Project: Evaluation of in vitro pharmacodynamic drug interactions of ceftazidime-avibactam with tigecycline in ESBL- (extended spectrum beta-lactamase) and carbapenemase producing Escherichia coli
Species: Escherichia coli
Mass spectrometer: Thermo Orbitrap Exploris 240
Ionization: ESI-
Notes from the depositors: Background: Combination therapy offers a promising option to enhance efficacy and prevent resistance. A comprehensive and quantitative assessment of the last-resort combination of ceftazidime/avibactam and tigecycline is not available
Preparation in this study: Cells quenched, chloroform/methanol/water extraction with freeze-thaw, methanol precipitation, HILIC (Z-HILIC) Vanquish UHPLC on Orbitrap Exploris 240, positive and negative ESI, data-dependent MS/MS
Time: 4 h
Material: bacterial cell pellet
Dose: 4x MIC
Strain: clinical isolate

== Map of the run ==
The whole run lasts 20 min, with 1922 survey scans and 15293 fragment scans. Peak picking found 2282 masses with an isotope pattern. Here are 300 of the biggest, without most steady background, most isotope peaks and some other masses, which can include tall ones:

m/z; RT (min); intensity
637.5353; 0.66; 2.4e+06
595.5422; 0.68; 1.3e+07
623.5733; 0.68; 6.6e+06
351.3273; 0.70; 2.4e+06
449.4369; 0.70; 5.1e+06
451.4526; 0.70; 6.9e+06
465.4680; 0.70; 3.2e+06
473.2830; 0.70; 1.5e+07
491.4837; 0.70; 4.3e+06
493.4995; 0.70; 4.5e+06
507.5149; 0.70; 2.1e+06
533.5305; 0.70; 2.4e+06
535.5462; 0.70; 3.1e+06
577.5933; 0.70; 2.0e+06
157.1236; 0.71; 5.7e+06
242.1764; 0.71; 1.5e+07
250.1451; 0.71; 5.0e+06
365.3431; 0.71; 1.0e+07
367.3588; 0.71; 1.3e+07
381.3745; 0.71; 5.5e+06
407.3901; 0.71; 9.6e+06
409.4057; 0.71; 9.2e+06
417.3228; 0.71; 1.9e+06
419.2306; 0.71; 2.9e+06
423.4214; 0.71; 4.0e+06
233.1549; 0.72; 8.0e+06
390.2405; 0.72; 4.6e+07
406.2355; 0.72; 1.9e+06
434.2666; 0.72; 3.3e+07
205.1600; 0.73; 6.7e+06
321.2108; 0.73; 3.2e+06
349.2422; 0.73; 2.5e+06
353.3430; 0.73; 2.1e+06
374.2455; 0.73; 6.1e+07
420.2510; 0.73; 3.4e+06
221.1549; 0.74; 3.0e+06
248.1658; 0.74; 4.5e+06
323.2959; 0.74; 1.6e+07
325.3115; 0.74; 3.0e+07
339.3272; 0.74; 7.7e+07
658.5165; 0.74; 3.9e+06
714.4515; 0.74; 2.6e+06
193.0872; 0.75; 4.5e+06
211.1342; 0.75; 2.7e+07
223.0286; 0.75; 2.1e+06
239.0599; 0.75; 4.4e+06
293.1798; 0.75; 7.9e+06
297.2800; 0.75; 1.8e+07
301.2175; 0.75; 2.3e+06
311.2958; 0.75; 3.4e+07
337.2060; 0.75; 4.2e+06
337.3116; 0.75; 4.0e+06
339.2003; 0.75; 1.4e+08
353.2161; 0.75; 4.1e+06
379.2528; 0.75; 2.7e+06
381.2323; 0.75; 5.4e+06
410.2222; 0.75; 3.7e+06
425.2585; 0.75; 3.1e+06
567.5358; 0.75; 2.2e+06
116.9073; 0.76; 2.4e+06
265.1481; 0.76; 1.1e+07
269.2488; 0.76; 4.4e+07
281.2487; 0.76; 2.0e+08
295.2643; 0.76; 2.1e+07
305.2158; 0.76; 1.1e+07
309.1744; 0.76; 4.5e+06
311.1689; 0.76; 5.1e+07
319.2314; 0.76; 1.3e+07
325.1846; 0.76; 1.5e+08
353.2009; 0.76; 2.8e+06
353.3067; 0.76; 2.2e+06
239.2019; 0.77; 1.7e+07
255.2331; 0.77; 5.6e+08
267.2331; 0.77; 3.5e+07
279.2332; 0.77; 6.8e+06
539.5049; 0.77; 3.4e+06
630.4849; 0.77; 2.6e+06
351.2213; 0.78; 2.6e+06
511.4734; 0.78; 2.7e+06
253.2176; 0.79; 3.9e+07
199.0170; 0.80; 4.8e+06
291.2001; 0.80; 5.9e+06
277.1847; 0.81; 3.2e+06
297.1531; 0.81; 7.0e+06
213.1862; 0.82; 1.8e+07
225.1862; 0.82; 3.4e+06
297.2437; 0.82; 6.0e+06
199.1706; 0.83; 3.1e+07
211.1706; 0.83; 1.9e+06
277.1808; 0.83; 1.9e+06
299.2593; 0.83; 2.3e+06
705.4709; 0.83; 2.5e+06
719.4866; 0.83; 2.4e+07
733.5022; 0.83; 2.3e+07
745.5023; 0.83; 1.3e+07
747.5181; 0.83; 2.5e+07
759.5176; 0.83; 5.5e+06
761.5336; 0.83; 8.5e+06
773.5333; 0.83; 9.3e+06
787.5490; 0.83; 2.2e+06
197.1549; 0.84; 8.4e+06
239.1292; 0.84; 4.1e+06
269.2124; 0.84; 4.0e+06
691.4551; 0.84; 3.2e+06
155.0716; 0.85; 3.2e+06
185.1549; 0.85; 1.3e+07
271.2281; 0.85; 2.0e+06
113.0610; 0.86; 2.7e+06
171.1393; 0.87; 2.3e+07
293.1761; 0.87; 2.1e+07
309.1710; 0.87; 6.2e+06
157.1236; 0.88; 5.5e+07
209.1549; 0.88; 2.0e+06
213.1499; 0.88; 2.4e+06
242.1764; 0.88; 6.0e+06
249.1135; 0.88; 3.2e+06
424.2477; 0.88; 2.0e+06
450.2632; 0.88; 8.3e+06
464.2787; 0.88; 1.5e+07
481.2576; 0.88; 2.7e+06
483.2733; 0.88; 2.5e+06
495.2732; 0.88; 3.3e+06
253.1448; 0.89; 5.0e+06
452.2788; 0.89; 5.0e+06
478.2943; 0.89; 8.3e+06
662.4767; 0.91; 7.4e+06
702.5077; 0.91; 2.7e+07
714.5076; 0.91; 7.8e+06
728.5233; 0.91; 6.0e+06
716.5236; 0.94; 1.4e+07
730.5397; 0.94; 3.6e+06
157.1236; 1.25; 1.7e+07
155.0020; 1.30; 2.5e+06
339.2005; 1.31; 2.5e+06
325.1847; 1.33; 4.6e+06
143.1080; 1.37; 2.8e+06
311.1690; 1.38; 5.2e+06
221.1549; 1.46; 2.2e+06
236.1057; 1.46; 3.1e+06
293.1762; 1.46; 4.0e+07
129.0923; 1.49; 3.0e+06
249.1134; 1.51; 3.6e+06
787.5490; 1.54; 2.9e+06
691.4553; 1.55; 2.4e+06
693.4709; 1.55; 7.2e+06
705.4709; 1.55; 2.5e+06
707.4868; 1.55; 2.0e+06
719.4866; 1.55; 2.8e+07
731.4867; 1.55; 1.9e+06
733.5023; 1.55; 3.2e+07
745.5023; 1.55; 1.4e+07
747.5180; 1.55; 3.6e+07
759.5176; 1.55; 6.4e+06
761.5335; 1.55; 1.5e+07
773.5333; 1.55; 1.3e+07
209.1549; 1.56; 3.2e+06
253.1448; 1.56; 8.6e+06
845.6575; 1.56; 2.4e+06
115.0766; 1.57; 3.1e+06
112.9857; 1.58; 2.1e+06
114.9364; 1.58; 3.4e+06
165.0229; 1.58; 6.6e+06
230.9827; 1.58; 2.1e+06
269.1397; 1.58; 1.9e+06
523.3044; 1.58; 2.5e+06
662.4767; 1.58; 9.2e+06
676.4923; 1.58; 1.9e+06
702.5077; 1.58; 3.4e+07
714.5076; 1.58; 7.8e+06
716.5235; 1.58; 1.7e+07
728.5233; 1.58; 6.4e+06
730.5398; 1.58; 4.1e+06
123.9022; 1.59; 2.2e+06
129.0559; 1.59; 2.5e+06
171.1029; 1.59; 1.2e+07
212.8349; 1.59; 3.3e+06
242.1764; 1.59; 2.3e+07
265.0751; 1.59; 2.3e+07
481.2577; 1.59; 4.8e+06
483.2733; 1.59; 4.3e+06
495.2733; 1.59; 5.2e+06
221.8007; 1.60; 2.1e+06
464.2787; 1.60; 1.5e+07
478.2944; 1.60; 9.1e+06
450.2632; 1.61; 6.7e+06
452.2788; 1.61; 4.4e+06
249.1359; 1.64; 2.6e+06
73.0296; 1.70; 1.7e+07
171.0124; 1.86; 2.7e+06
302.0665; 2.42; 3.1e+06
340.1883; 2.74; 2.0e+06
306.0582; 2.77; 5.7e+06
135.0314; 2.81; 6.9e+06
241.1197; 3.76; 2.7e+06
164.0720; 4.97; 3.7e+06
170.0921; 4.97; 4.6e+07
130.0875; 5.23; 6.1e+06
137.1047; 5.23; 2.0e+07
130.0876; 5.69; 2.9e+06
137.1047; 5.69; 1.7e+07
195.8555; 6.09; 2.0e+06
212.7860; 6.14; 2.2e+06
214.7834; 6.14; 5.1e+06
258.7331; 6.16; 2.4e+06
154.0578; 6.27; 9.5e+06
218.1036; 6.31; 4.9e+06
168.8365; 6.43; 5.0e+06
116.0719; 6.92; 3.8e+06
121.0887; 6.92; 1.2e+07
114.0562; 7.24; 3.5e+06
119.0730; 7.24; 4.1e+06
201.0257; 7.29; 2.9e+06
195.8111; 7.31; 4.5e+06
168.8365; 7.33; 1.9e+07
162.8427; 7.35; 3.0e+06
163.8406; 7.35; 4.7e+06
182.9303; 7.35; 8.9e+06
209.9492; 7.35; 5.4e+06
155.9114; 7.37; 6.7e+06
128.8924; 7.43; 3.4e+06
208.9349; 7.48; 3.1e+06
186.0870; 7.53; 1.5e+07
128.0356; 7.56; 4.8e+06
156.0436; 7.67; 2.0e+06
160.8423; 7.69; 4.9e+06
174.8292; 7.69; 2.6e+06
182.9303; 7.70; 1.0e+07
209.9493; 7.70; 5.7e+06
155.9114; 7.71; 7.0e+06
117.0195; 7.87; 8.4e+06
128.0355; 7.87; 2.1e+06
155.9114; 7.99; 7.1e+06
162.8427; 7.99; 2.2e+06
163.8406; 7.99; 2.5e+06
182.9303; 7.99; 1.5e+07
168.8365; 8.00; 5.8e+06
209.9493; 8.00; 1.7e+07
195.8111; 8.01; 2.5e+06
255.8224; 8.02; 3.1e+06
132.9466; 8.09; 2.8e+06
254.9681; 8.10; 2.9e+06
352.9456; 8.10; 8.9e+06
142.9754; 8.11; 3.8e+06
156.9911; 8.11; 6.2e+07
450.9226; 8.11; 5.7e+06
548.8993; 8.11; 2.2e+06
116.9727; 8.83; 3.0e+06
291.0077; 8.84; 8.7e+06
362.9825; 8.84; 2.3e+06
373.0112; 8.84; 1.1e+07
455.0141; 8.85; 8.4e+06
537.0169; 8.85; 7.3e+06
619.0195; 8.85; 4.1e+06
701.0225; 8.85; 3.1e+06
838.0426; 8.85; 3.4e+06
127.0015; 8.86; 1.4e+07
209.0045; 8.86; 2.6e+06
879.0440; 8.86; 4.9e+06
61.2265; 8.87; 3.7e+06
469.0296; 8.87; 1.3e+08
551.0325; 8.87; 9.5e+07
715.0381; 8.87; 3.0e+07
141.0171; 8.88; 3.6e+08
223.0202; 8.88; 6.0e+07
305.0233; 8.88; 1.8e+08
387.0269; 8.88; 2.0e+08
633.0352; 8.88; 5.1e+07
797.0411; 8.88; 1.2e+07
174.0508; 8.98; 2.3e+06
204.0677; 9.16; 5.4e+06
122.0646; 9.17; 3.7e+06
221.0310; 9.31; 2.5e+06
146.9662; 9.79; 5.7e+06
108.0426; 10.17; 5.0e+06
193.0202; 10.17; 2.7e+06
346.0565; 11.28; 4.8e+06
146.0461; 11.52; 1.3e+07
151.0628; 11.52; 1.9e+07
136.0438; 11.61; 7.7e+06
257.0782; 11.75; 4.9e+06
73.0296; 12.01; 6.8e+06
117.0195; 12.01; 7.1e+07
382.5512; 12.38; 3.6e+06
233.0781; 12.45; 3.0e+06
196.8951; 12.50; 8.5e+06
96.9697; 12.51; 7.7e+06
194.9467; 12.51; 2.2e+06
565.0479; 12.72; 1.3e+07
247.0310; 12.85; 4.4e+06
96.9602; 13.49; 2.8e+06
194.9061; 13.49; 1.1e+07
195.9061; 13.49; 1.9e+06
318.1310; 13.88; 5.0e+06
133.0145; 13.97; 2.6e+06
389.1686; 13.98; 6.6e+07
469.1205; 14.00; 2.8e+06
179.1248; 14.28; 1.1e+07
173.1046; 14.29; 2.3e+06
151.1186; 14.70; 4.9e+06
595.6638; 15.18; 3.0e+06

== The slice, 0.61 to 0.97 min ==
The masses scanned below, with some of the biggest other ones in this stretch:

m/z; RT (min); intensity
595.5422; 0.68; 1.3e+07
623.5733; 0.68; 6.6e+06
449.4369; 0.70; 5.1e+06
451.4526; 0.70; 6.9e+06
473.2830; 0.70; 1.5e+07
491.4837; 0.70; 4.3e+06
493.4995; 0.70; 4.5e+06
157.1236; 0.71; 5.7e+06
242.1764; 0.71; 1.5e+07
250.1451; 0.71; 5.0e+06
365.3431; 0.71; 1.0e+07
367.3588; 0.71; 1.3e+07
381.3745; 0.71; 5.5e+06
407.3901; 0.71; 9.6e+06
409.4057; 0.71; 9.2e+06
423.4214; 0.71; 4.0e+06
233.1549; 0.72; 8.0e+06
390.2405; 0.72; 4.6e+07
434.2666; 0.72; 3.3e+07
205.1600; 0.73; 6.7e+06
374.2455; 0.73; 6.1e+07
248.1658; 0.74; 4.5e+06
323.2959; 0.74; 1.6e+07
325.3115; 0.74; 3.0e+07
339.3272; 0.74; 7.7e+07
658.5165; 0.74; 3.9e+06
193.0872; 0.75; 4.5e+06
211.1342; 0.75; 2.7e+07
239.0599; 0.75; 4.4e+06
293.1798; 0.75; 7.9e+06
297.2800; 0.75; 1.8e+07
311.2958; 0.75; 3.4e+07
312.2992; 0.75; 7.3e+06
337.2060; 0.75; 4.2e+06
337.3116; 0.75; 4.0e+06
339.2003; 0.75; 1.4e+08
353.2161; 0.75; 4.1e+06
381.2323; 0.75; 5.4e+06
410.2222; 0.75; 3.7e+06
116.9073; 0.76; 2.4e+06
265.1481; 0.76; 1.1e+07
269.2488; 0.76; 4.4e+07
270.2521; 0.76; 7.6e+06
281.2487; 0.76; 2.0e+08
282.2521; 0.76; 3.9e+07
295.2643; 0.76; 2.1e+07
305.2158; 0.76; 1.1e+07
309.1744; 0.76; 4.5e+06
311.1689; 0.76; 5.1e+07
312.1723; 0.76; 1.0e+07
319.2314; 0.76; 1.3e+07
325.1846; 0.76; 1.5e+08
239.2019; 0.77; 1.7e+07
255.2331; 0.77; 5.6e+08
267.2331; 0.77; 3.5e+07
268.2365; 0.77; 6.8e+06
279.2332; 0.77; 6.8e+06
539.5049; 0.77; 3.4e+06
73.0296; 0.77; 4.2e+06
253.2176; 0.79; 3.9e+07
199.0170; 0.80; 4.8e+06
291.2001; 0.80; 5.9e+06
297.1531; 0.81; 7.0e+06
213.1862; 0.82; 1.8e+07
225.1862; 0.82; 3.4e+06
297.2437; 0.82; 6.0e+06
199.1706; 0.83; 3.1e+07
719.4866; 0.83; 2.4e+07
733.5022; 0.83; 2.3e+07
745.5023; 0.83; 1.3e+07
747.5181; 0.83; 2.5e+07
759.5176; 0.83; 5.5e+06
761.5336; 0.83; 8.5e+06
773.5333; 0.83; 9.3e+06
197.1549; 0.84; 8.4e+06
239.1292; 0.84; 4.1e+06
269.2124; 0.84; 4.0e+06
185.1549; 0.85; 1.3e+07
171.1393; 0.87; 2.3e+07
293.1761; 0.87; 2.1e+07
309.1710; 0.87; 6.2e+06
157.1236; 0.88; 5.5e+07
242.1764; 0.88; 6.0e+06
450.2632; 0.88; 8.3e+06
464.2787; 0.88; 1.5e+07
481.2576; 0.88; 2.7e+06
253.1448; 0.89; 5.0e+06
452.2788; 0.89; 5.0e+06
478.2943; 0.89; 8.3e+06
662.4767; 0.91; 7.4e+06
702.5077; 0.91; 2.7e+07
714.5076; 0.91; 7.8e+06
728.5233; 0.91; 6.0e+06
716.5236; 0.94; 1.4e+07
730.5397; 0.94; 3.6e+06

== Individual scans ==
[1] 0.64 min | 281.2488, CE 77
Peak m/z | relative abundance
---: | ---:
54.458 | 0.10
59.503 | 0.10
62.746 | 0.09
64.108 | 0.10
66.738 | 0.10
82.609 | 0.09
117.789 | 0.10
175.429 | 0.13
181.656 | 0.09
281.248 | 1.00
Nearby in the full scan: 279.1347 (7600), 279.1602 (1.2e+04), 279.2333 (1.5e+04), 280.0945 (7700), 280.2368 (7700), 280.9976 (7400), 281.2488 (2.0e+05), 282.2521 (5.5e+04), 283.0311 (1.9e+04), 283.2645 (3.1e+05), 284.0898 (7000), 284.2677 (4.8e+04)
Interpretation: The ion is C18H33O2-. This scan alone may not settle the call.

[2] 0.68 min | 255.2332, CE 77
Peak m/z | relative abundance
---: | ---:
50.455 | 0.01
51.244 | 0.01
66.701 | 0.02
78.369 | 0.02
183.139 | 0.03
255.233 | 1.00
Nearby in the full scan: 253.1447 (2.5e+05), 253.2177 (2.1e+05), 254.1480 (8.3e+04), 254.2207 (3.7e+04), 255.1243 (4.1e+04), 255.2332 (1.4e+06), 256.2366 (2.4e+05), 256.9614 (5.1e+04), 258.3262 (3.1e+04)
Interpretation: The ion is C16H31O2-. This scan alone may not settle the call.

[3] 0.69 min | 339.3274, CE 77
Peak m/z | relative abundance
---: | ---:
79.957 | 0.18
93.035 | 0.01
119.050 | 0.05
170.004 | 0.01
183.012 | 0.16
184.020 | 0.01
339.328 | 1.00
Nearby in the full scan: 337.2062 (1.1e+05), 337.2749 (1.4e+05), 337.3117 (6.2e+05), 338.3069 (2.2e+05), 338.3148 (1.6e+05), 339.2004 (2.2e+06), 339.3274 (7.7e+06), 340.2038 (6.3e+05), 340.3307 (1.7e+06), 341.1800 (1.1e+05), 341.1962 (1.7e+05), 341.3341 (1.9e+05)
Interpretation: Best ion formula, uncertain: C22H43O2-. Possibly formed in the source.

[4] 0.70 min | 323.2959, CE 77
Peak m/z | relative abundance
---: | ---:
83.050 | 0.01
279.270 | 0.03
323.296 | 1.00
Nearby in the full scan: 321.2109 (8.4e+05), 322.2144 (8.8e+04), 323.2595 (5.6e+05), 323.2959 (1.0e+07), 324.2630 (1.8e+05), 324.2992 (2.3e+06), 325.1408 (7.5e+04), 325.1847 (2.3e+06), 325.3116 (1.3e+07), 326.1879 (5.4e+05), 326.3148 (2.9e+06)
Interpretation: C21H39O2-; most likely C21H40O2 as [M-H]-. No structure assigned. Estimated probability 0.98.
Annotated peaks:
  323.296: precursor
  279.270: C19H35O- (loss of C2H4O)
  83.050: C5H7O-

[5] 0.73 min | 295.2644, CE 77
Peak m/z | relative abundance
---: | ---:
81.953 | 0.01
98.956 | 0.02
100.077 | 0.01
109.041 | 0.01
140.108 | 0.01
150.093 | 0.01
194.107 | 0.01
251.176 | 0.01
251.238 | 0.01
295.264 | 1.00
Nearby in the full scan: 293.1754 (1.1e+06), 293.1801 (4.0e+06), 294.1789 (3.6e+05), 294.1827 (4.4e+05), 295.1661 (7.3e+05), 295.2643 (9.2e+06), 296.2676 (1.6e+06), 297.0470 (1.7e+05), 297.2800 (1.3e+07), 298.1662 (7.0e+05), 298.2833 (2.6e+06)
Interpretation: C19H35O2-; most likely C19H36O2 as [M-H]-. No structure assigned.

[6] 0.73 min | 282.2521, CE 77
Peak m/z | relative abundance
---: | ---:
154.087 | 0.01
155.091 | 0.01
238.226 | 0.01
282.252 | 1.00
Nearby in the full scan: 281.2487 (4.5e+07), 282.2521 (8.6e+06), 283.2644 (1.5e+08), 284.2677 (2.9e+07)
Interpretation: Best ion formula, uncertain: C18H33O2-. The selected precursor is its M+1 isotope peak.

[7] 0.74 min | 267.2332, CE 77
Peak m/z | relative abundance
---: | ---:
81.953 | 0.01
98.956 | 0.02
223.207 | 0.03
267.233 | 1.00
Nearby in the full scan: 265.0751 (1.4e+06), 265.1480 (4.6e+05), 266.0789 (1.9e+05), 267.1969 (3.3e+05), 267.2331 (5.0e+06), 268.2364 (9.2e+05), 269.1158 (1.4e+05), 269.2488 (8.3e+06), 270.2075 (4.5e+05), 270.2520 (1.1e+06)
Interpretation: The ion is C17H31O2-. Estimated probability 0.97. Class: Fatty Acyls. Possibly formed in the source.
Annotated peaks:
  267.233: precursor
  223.207: C15H27O- (loss of C2H4O)

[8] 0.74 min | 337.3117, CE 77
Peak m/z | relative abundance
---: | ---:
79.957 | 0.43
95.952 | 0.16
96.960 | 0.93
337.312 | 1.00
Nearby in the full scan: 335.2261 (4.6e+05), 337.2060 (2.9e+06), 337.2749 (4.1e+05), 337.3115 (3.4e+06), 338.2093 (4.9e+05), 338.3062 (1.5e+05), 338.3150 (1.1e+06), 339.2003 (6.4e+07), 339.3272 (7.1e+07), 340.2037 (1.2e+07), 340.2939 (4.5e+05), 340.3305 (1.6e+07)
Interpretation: Best ion formula, uncertain: C22H41O2-.

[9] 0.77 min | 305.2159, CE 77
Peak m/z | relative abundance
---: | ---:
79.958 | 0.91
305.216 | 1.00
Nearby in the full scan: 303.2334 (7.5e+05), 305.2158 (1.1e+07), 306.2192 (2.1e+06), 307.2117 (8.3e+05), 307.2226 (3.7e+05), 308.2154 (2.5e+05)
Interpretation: [M-H]- of C16H34O3S; probably 1-Hexadecanesulfonic acid, CCCCCCCCCCCCCCCCS(=O)(=O)O or a near isomer. Estimated probability 0.80. Class: Organic sulfonic acids and derivatives.

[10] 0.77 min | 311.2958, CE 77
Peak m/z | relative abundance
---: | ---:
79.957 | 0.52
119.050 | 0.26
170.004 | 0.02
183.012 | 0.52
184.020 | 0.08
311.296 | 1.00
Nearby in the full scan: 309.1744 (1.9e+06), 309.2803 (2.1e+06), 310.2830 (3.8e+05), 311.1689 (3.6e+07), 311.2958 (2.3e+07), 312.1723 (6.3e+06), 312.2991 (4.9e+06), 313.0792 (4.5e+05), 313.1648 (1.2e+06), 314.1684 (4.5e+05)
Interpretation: C20H39O2-; most likely C20H40O2 as [M-H]-. No structure assigned. The spectrum may be mixed.

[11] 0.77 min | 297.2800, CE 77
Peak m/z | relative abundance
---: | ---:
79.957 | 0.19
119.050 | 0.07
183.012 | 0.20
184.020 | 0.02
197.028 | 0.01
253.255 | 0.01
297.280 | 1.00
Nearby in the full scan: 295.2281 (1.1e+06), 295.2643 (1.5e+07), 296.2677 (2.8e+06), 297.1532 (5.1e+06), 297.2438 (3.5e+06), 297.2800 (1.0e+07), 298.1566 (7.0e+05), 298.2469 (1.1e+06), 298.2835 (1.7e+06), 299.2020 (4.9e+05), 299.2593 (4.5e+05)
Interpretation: The ion is C19H37O2-.

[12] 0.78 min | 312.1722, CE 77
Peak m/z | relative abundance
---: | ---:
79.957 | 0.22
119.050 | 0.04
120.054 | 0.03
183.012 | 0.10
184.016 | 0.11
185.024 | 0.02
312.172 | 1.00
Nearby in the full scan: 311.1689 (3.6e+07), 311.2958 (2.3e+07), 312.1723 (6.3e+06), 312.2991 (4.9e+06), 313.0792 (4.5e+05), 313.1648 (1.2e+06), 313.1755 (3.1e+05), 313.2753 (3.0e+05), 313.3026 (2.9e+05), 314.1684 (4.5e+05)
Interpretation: C17H27O3S-; most likely C17H28O3S as [M-H]-. No structure assigned. Estimated probability 0.93. Class: Benzene and substituted derivatives. The selected precursor is its M+1 isotope peak.

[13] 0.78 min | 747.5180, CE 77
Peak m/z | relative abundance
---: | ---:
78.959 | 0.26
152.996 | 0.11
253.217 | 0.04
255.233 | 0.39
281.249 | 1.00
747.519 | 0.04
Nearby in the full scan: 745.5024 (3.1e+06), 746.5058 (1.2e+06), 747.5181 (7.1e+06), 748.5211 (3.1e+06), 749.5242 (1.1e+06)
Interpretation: The fragments point to phosphatidylglycerol (or its isomer BMP): PG 16:0_18:1, C40H77O10P, [M-H]-.
Annotated peaks:
  747.519: precursor
  281.249: C18H33O2-
  255.233: C16H31O2-
  253.217: C16H29O2-
  152.996: C3H6O5P-
  78.959: O3P-

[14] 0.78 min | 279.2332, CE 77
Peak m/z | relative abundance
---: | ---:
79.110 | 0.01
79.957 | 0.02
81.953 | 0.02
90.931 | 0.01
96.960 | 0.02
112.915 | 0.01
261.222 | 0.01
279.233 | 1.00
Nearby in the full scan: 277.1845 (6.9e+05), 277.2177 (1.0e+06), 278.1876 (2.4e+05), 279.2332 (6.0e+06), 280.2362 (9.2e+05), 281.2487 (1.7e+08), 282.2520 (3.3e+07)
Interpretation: Best ion formula, uncertain: C18H31O2-.

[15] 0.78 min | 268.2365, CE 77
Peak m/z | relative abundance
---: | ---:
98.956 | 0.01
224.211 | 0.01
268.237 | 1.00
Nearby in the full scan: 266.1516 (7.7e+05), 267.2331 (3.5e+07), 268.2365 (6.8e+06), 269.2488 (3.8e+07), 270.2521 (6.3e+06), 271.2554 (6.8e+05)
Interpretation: Best ion formula, uncertain: C17H31O2-. The selected precursor is its M+1 isotope peak.

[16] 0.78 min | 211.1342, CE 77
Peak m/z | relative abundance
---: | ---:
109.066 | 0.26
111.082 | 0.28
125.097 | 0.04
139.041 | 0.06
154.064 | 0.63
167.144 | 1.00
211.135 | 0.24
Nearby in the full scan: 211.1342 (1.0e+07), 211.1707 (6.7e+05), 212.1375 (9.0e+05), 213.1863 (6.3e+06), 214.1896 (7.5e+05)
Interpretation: C12H19O3-; most likely C12H20O3 as [M-H]-. No structure assigned. Estimated probability 0.99.
Annotated peaks:
  211.135: precursor
  167.144: C11H19O- (loss of CO2)
  154.064: C8H10O3-•
  139.041: C7H7O3- (loss of C5H12)
  125.097: C8H13O- (loss of C4H6O2)
  111.082: C7H11O-
  109.066: C7H9O-
Ranked candidates for C12H20O3 [M-H]-:
  2-tert-butyl-5,5-dimethyl-4-oxohex-2-enoic acid, CC(C)(C)C(=O)C=C(C(=O)O)C(C)(C)C: 6%
  3,3-bis(2-methylpropyl)oxolane-2,5-dione, CC(C)CC1(CC(C)C)CC(=O)OC1=O: 6%
  3,5-ditert-butyl-5-hydroxyfuran-2-one, CC(C)(C)C1=CC(O)(C(C)(C)C)OC1=O: 6%
  3,4-ditert-butyloxolane-2,5-dione, CC(C)(C)C1C(=O)OC(=O)C1C(C)(C)C: 3%
  other: 79%

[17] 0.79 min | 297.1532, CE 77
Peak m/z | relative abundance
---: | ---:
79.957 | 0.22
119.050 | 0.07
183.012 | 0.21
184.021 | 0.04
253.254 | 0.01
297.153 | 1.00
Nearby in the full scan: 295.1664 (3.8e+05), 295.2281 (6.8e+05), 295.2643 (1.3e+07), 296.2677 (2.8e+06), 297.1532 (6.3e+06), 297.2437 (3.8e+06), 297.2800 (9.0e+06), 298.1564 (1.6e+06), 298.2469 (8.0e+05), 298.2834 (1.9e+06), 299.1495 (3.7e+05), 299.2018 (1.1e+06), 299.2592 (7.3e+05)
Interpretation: [M-H]- of C16H26O3S; a weak lead is 4-decan-3-ylbenzenesulfonic acid, CCCCCCCC(CC)c1ccc(S(=O)(=O)O)cc1 or something close to it. Estimated probability 0.51. Class: Benzene and substituted derivatives. The spectrum may be mixed.
Annotated peaks:
  297.153: precursor
  184.021: C8H8O3S-•
  183.012: C8H7O3S-
  119.050: C8H7O-
Ranked candidates for C16H26O3S [M-H]-:
  4-decan-3-ylbenzenesulfonic acid, CCCCCCCC(CC)c1ccc(S(=O)(=O)O)cc1: 26%
  4-decan-5-ylbenzenesulfonic acid, CCCCCC(CCCC)c1ccc(S(=O)(=O)O)cc1: 13%
  C10-LAS, CCCCCCC(CCC)c1ccc(S(=O)(=O)O)cc1: 10%
  4-decan-2-ylbenzenesulfonic acid, CCCCCCCCC(C)c1ccc(S(=O)(=O)O)cc1: 9%
  other: 42%

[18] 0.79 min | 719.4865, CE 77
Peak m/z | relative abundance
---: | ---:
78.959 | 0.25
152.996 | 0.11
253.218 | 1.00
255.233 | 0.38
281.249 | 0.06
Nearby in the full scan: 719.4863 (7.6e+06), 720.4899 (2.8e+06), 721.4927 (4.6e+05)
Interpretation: Level 3: PG 16:0_16:1 | C38H73O10P | [M-H]-. Chain lengths come from the fragments; sn-positions and double-bond positions are open.
Annotated peaks:
  281.249: C18H33O2-
  255.233: C16H31O2-
  253.218: C16H29O2-
  152.996: C3H6O5P-
  78.959: O3P-

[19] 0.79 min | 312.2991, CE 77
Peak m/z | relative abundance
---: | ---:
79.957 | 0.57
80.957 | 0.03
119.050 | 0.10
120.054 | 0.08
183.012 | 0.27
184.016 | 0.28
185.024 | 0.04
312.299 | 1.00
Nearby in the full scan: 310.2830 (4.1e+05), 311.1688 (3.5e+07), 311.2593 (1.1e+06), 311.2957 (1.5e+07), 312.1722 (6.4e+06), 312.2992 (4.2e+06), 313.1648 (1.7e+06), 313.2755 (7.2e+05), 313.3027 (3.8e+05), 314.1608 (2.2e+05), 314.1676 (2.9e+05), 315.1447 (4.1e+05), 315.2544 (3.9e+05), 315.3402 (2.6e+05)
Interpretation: The ion is C20H39O2-. The selected precursor is its M+1 isotope peak. The spectrum may be mixed.

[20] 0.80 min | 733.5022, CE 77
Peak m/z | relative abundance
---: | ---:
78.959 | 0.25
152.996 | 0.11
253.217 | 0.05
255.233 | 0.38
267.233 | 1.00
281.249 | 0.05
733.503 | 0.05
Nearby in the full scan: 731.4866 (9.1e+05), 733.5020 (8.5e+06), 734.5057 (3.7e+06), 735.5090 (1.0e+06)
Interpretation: The fragments point to phosphatidylglycerol (or its isomer BMP): PG 16:0_17:1, C39H75O10P, [M-H]-. Chain lengths come from the fragments; sn-positions and double-bond positions are open.
Annotated peaks:
  733.503: precursor
  281.249: C18H33O2-
  267.233: C17H31O2-
  255.233: C16H31O2-
  253.217: C16H29O2-
  152.996: C3H6O5P-
  78.959: O3P-

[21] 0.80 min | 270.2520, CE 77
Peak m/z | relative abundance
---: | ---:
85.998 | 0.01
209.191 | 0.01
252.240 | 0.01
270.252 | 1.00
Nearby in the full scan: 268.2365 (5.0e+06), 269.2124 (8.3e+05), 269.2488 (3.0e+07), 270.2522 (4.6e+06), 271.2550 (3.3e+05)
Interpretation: Best ion formula, uncertain: C17H33O2-. The selected precursor is its M+1 isotope peak.

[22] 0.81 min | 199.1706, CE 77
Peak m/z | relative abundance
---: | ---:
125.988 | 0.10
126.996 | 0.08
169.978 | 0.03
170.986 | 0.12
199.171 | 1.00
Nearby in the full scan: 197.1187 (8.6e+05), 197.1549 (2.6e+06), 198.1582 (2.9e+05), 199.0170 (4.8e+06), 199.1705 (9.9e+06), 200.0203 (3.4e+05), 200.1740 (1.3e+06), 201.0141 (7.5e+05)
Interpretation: The ion is C12H23O2-.

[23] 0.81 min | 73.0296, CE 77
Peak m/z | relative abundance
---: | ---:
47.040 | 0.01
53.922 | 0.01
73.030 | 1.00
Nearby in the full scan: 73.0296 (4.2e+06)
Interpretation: The ion is C3H5O2-. This scan alone may not settle the call.

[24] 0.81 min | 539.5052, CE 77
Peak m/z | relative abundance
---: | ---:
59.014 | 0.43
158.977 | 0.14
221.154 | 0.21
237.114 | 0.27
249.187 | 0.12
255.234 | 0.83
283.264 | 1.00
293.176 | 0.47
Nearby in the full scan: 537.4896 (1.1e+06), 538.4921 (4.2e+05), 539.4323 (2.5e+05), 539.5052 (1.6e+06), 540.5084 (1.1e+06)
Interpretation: Best ion formula, uncertain: C34H67O4-. Estimated probability 0.79.
Annotated peaks:
  283.264: C18H35O2-
  255.234: C16H31O2-
  249.187: C16H25O2-
  221.154: C14H21O2-
  59.014: C2H3O2-

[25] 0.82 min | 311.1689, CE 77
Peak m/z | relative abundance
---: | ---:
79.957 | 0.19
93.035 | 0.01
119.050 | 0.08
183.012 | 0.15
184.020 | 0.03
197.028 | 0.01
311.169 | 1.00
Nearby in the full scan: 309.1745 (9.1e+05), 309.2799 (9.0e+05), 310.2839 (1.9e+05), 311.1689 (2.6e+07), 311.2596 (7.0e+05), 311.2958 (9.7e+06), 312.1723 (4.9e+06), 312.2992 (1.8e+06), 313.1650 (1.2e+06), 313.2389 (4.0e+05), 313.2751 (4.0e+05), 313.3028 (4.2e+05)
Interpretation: C17H27O3S-; most likely C17H28O3S as [M-H]-. No structure assigned. Estimated probability 1.00. Class: Benzene and substituted derivatives.
Annotated peaks:
  311.169: precursor
  197.028: C9H9O3S-
  184.020: C8H8O3S-•
  183.012: C8H7O3S-
  119.050: C8H7O-
  93.035: C6H5O-
Ranked candidates for C17H28O3S [M-H]-:
  4-undecan-3-ylbenzenesulfonic acid, CCCCCCCCC(CC)c1ccc(S(=O)(=O)O)cc1: 14%
  4-undecan-2-ylbenzenesulfonic acid, CCCCCCCCCC(C)c1ccc(S(=O)(=O)O)cc1: 8%
  other: 78%

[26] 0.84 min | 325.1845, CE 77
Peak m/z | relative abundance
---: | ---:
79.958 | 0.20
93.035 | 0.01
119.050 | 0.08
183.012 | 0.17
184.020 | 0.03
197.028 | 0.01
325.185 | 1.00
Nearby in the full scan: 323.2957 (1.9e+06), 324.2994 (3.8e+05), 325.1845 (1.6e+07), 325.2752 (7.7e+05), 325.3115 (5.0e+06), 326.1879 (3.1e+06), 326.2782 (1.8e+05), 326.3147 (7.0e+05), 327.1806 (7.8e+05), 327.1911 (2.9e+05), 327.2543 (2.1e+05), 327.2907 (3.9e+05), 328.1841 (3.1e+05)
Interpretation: C18H29O3S-; most likely C18H30O3S as [M-H]-. No structure assigned. Estimated probability 0.99. Class: Benzene and substituted derivatives.
Annotated peaks:
  325.185: precursor
  197.028: C9H9O3S-
  184.020: C8H8O3S-•
  183.012: C8H7O3S-
  119.050: C8H7O-
  93.035: C6H5O-
Ranked candidates for C18H30O3S [M-H]-:
  4-dodecan-3-ylbenzenesulfonic acid, CCCCCCCCCC(CC)c1ccc(S(=O)(=O)O)cc1: 14%
  2-dodecan-3-ylbenzenesulfonic acid, CCCCCCCCCC(CC)c1ccccc1S(=O)(=O)O: 5%
  4-dodecan-2-ylbenzenesulfonic acid, CCCCCCCCCCC(C)c1ccc(S(=O)(=O)O)cc1: 5%
  other: 76%

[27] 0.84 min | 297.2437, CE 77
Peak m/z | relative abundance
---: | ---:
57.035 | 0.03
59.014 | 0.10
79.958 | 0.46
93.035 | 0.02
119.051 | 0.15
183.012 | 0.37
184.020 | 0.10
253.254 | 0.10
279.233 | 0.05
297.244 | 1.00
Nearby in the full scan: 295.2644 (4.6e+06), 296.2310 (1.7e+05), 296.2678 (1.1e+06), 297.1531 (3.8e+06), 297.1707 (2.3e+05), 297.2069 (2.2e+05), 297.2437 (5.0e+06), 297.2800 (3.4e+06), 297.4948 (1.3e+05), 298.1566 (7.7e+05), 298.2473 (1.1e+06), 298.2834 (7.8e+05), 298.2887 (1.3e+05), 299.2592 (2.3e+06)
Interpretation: C18H33O3-; most likely C18H34O3 as [M-H]-. No structure assigned. The spectrum may be mixed.

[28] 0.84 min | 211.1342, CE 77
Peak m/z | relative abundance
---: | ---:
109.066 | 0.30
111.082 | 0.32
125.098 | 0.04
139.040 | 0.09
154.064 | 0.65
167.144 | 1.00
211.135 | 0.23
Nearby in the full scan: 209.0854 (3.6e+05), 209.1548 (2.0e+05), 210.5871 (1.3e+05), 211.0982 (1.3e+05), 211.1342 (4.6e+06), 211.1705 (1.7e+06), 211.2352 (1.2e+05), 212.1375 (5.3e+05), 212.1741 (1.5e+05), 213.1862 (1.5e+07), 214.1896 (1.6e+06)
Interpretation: C12H19O3-; most likely C12H20O3 as [M-H]-. No structure assigned. Estimated probability 0.99.
Annotated peaks:
  211.135: precursor
  167.144: C11H19O- (loss of CO2)
  154.064: C8H10O3-•
  139.040: C7H7O3- (loss of C5H12)
  125.098: C8H13O- (loss of C4H6O2)
  111.082: C7H11O-
  109.066: C7H9O-
Ranked candidates for C12H20O3 [M-H]-:
  2-tert-butyl-5,5-dimethyl-4-oxohex-2-enoic acid, CC(C)(C)C(=O)C=C(C(=O)O)C(C)(C)C: 6%
  3,3-bis(2-methylpropyl)oxolane-2,5-dione, CC(C)CC1(CC(C)C)CC(=O)OC1=O: 6%
  3,5-ditert-butyl-5-hydroxyfuran-2-one, CC(C)(C)C1=CC(O)(C(C)(C)C)OC1=O: 6%
  3,4-ditert-butyloxolane-2,5-dione, CC(C)(C)C1C(=O)OC(=O)C1C(C)(C)C: 3%
  other: 79%

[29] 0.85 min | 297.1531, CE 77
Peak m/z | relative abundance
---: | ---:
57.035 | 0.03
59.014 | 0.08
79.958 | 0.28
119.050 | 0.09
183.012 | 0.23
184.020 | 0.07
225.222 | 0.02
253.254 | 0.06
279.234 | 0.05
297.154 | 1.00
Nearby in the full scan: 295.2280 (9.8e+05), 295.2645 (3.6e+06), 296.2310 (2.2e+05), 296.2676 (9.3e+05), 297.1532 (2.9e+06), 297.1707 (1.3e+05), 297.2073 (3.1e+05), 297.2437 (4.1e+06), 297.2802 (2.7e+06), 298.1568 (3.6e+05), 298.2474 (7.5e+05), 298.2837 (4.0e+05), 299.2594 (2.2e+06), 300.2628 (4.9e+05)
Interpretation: C16H25O3S-; most likely C16H26O3S as [M-H]-. No structure assigned. Estimated probability 0.94. Class: Benzene and substituted derivatives.
Annotated peaks:
  297.154: precursor
  184.020: C8H8O3S-•
  183.012: C8H7O3S-
  119.050: C8H7O-
  59.014: C2H3O2-
  57.035: C3H5O-
Ranked candidates for C16H26O3S [M-H]-:
  4-decan-3-ylbenzenesulfonic acid, CCCCCCCC(CC)c1ccc(S(=O)(=O)O)cc1: 25%
  4-decan-5-ylbenzenesulfonic acid, CCCCCC(CCCC)c1ccc(S(=O)(=O)O)cc1: 13%
  C10-LAS, CCCCCCC(CCC)c1ccc(S(=O)(=O)O)cc1: 10%
  4-decan-2-ylbenzenesulfonic acid, CCCCCCCCC(C)c1ccc(S(=O)(=O)O)cc1: 9%
  other: 43%

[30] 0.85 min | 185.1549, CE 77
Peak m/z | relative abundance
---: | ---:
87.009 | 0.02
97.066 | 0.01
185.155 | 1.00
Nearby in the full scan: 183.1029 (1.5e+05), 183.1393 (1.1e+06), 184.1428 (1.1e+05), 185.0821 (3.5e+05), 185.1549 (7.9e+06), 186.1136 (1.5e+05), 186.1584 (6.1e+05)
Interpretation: C11H21O2-; most likely C11H22O2 as [M-H]-. No structure assigned.

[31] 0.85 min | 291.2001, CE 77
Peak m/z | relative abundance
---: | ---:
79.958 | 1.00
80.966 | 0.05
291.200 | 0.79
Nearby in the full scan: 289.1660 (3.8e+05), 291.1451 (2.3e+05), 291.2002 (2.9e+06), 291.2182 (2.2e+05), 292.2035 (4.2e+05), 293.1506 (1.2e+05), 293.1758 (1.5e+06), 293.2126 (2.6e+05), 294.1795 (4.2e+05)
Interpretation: C15H31O3S-; most likely C15H32O3S as [M-H]-. No structure assigned. Estimated probability 0.98. Class: Organic sulfonic acids and derivatives.
Annotated peaks:
  291.200: precursor
  80.966: HO3S-

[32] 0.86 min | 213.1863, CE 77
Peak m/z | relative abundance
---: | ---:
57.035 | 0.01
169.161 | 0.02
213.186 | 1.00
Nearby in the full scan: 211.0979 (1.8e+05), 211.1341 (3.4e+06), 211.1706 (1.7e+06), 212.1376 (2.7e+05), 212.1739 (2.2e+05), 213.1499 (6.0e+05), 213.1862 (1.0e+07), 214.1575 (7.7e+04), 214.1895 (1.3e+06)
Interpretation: C13H25O2-; most likely C13H26O2 as [M-H]-. No structure assigned. Estimated probability 0.73.
Annotated peaks:
  213.186: precursor
  169.161: C11H21O- (loss of C2H4O)
  57.035: C3H5O-

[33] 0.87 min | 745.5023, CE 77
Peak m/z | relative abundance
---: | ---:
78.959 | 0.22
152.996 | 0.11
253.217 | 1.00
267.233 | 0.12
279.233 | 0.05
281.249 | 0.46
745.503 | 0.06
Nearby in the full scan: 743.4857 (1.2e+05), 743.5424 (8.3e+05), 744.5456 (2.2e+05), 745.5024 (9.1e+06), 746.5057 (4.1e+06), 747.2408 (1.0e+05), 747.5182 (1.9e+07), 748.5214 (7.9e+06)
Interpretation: Level 3: PG 16:1_18:1 | C40H75O10P | [M-H]-. Double-bond positions are not determined.
Annotated peaks:
  745.503: precursor
  281.249: C18H33O2-
  279.233: C18H31O2-
  267.233: C17H31O2-
  253.217: C16H29O2-
  152.996: C3H6O5P-
  78.959: O3P-

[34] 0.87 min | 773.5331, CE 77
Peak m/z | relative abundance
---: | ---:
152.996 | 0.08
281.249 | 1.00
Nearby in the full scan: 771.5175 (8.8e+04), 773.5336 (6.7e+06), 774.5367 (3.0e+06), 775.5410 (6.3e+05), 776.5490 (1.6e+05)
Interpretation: phosphatidylglycerol (or its isomer BMP); PG 18:1_18:1; C42H79O10P; [M-H]-. Double-bond positions are not determined.
Annotated peaks:
  281.249: C18H33O2-
  152.996: C3H6O5P-

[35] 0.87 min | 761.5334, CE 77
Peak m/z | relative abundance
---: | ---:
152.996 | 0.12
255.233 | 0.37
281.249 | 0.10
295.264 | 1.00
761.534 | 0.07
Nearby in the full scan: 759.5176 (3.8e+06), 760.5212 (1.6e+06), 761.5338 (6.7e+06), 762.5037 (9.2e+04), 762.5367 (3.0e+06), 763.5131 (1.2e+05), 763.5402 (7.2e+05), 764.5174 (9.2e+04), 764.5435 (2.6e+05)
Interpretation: The fragments point to phosphatidylglycerol (or its isomer BMP): PG 16:0_19:1, C41H79O10P, [M-H]-. Chain lengths come from the fragments; sn-positions and double-bond positions are open.
Annotated peaks:
  761.534: precursor
  295.264: C19H35O2-
  281.249: C18H33O2-
  255.233: C16H31O2-
  152.996: C3H6O5P-

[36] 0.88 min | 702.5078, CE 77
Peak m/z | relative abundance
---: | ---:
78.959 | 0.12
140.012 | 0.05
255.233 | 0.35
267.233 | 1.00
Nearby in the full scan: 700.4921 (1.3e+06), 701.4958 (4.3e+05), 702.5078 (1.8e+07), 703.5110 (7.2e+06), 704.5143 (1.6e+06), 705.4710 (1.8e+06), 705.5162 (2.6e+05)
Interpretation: Level 3: PE 16:0_17:1 | C38H74NO8P | [M-H]-.
Annotated peaks:
  267.233: C17H31O2-
  255.233: C16H31O2-
  140.012: C2H7NO4P-
  78.959: O3P-

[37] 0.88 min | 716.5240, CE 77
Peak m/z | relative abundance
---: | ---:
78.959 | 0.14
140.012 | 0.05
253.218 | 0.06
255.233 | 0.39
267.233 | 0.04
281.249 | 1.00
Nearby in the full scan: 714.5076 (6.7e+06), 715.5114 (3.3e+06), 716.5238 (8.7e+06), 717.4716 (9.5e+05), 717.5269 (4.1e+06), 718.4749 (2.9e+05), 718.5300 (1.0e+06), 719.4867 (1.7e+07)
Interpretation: Lipid: PE 16:0_18:1 (C39H76NO8P, [M-H]-). Chain lengths come from the fragments; sn-positions and double-bond positions are open.
Annotated peaks:
  281.249: C18H33O2-
  267.233: C17H31O2-
  255.233: C16H31O2-
  253.218: C16H29O2-
  140.012: C2H7NO4P-
  78.959: O3P-

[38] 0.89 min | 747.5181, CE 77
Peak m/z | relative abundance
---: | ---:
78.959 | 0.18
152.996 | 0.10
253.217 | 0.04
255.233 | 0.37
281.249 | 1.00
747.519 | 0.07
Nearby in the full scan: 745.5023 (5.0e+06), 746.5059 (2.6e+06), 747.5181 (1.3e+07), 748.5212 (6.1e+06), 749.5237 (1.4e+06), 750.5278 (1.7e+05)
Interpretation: [M-H]- of PG 16:0_18:1, C40H77O10P (rule-based lipid annotation).
Annotated peaks:
  747.519: precursor
  281.249: C18H33O2-
  255.233: C16H31O2-
  253.217: C16H29O2-
  152.996: C3H6O5P-
  78.959: O3P-

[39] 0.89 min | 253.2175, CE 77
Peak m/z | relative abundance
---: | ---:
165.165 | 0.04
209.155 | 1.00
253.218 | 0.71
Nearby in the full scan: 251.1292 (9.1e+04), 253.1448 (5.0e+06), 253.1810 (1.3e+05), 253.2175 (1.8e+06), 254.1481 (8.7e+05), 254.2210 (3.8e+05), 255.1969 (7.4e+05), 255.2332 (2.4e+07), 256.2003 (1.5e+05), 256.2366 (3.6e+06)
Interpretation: The ion is C16H29O2-. Possibly formed in the source. Estimated probability 1.00.
Annotated peaks:
  253.218: precursor
  209.155: C13H21O2- (loss of C3H8)
  165.165: C12H21- (loss of C4H8O2)

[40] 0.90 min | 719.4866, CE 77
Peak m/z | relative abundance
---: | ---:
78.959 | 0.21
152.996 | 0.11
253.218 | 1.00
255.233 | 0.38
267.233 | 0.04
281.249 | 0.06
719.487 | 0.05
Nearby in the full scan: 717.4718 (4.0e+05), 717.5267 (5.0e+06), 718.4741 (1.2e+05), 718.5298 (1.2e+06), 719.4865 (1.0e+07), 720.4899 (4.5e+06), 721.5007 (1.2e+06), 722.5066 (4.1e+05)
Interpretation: PG 16:0_16:1, C38H73O10P, [M-H]-; phosphatidylglycerol (or its isomer BMP) by its class-specific fragments.
Annotated peaks:
  719.487: precursor
  281.249: C18H33O2-
  267.233: C17H31O2-
  255.233: C16H31O2-
  253.218: C16H29O2-
  152.996: C3H6O5P-
  78.959: O3P-

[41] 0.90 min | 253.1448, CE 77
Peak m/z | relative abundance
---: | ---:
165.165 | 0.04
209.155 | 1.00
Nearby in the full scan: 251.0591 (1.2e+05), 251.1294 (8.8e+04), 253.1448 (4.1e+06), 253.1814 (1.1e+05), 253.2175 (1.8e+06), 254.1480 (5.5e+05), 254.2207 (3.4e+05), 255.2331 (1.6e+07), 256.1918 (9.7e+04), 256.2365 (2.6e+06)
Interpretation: Tentatively C=C1C(=O)OC(CCCCCCCC)C1C(=O)O (C14H22O4, [M-H]-). Estimated probability 0.52.
Annotated peaks:
  209.155: C13H21O2- (loss of CO2)
  165.165: C12H21- (loss of C2O4)
Ranked candidates for C14H22O4 [M-H]-:
  C=C1C(=O)OC(CCCCCCCC)C1C(=O)O: 52%
  other: 48%

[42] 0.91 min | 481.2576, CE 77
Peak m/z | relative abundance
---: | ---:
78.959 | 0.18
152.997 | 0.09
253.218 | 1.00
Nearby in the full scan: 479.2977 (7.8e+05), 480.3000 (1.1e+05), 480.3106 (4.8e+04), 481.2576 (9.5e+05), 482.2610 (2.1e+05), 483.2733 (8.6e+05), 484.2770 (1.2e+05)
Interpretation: Likely the lipid LPG 16:1 (C22H43O9P, [M-H]-). Estimated probability 0.86.
Annotated peaks:
  253.218: C16H29O2-
  78.959: O3P-

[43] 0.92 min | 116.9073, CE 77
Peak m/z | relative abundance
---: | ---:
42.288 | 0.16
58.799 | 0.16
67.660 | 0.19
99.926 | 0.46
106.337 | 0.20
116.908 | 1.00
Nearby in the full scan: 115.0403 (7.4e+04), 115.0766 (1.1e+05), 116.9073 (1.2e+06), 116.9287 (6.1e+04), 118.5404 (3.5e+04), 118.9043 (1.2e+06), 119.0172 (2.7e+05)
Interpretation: The ion is CCl3-. This scan alone may not settle the call.

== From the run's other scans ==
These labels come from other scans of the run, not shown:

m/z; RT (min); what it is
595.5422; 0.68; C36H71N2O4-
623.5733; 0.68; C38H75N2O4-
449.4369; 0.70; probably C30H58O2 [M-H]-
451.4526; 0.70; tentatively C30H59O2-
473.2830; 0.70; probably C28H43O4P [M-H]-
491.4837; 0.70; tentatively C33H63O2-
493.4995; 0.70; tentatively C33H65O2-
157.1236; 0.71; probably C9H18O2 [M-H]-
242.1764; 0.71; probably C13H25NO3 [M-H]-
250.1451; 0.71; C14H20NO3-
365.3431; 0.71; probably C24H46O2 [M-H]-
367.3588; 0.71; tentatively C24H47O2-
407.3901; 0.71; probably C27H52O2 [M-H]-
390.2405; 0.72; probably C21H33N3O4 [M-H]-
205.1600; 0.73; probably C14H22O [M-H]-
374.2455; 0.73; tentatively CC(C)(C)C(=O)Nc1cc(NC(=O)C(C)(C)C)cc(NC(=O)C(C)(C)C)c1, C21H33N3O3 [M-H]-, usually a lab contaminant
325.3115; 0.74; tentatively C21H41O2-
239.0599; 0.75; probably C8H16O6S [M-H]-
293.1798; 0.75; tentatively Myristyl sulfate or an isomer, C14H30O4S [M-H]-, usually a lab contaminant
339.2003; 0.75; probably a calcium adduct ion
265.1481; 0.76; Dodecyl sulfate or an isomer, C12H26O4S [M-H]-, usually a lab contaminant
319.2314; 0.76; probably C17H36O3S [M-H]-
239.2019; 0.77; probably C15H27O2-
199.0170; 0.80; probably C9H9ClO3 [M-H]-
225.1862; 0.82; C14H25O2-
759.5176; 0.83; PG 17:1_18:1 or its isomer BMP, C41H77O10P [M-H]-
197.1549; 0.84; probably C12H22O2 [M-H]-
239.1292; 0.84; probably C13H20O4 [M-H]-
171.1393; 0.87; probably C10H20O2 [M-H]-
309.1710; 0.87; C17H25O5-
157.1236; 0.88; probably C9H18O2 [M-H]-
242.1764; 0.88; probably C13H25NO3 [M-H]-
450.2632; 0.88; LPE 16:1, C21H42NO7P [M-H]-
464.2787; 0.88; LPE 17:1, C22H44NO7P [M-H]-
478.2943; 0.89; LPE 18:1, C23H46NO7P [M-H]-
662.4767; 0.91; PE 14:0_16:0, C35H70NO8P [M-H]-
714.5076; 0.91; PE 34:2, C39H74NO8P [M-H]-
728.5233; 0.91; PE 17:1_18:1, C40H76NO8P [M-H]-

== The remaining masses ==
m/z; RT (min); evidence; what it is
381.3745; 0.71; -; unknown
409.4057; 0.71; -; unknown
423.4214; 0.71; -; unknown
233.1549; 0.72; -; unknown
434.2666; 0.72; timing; probably [M+CH3COO]- of the molecule that gives 374.2455 (C21H33N3O3), usually a lab contaminant
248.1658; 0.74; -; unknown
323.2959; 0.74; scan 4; probably C21H40O2 [M-H]-
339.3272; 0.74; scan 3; tentatively C22H43O2-
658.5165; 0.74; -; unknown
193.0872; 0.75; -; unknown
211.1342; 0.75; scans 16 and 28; probably C12H20O3 [M-H]-
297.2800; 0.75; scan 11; probably C19H37O2-
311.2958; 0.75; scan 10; probably C20H40O2 [M-H]- (the spectrum may be mixed)
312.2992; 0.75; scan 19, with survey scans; probably an isotope peak of 311.2958
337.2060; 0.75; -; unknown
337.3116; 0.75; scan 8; tentatively C22H41O2-
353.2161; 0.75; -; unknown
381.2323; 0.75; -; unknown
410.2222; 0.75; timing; probably [M+Cl]- of the molecule that gives 374.2455 (C21H33N3O3), usually a lab contaminant
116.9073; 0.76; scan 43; probably CCl3-
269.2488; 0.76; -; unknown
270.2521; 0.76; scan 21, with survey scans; probably an isotope peak of 269.2488
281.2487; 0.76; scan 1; probably C18H33O2-
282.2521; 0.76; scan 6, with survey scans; probably an isotope peak of 281.2487
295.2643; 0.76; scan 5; probably C19H36O2 [M-H]-
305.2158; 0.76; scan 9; likely 1-Hexadecanesulfonic acid or an isomer, C16H34O3S [M-H]-, usually a lab contaminant
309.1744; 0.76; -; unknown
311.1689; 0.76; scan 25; probably C17H28O3S [M-H]-
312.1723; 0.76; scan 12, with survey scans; probably an isotope peak of 311.1689
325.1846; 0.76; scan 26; probably C18H30O3S [M-H]-
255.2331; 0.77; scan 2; probably C16H31O2-
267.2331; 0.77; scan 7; C17H31O2-
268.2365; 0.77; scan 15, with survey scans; probably an isotope peak of 267.2331
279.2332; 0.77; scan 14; tentatively C18H31O2-
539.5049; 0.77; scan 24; tentatively C34H67O4-
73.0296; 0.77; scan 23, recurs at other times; probably C3H5O2- (perhaps background, or a peak's tail)
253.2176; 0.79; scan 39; C16H29O2-
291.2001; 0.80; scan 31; probably C15H32O3S [M-H]-
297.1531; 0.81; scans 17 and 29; tentatively 4-decan-3-ylbenzenesulfonic acid or an isomer, C16H26O3S [M-H]- (the spectrum may be mixed), usually a lab contaminant
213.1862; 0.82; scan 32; probably C13H26O2 [M-H]-
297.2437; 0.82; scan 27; probably C18H34O3 [M-H]- (the spectrum may be mixed)
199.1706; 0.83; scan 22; probably C12H23O2-
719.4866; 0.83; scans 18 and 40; PG 16:0_16:1 or its isomer BMP, C38H73O10P [M-H]-
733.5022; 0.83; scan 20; PG 16:0_17:1 or its isomer BMP, C39H75O10P [M-H]-
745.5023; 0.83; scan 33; PG 16:1_18:1 or its isomer BMP, C40H75O10P [M-H]-
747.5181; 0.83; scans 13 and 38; PG 16:0_18:1 or its isomer BMP, C40H77O10P [M-H]-
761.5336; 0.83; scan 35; PG 16:0_19:1 or its isomer BMP, C41H79O10P [M-H]-
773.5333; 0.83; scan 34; PG 18:1_18:1 or its isomer BMP, C42H79O10P [M-H]-
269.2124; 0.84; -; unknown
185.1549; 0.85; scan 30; probably C11H22O2 [M-H]-
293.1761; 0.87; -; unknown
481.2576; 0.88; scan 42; likely LPG 16:1, C22H43O9P [M-H]-
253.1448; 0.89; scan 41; tentatively C=C1C(=O)OC(CCCCCCCC)C1C(=O)O, C14H22O4 [M-H]-
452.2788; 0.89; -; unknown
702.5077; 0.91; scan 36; PE 16:0_17:1, C38H74NO8P [M-H]-
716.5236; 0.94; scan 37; PE 16:0_18:1, C39H76NO8P [M-H]-
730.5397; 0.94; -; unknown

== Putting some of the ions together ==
- At 0.73 min, 3 masses probably come from one molecule, tentatively CC(C)(C)C(=O)Nc1cc(NC(=O)C(C)(C)C)cc(NC(=O)C(C)(C)C)c1 (C21H33N3O3), usually a lab contaminant: 374.2455 [M-H]-, 434.2666 [M+CH3COO]- and 410.2222 [M+Cl]-.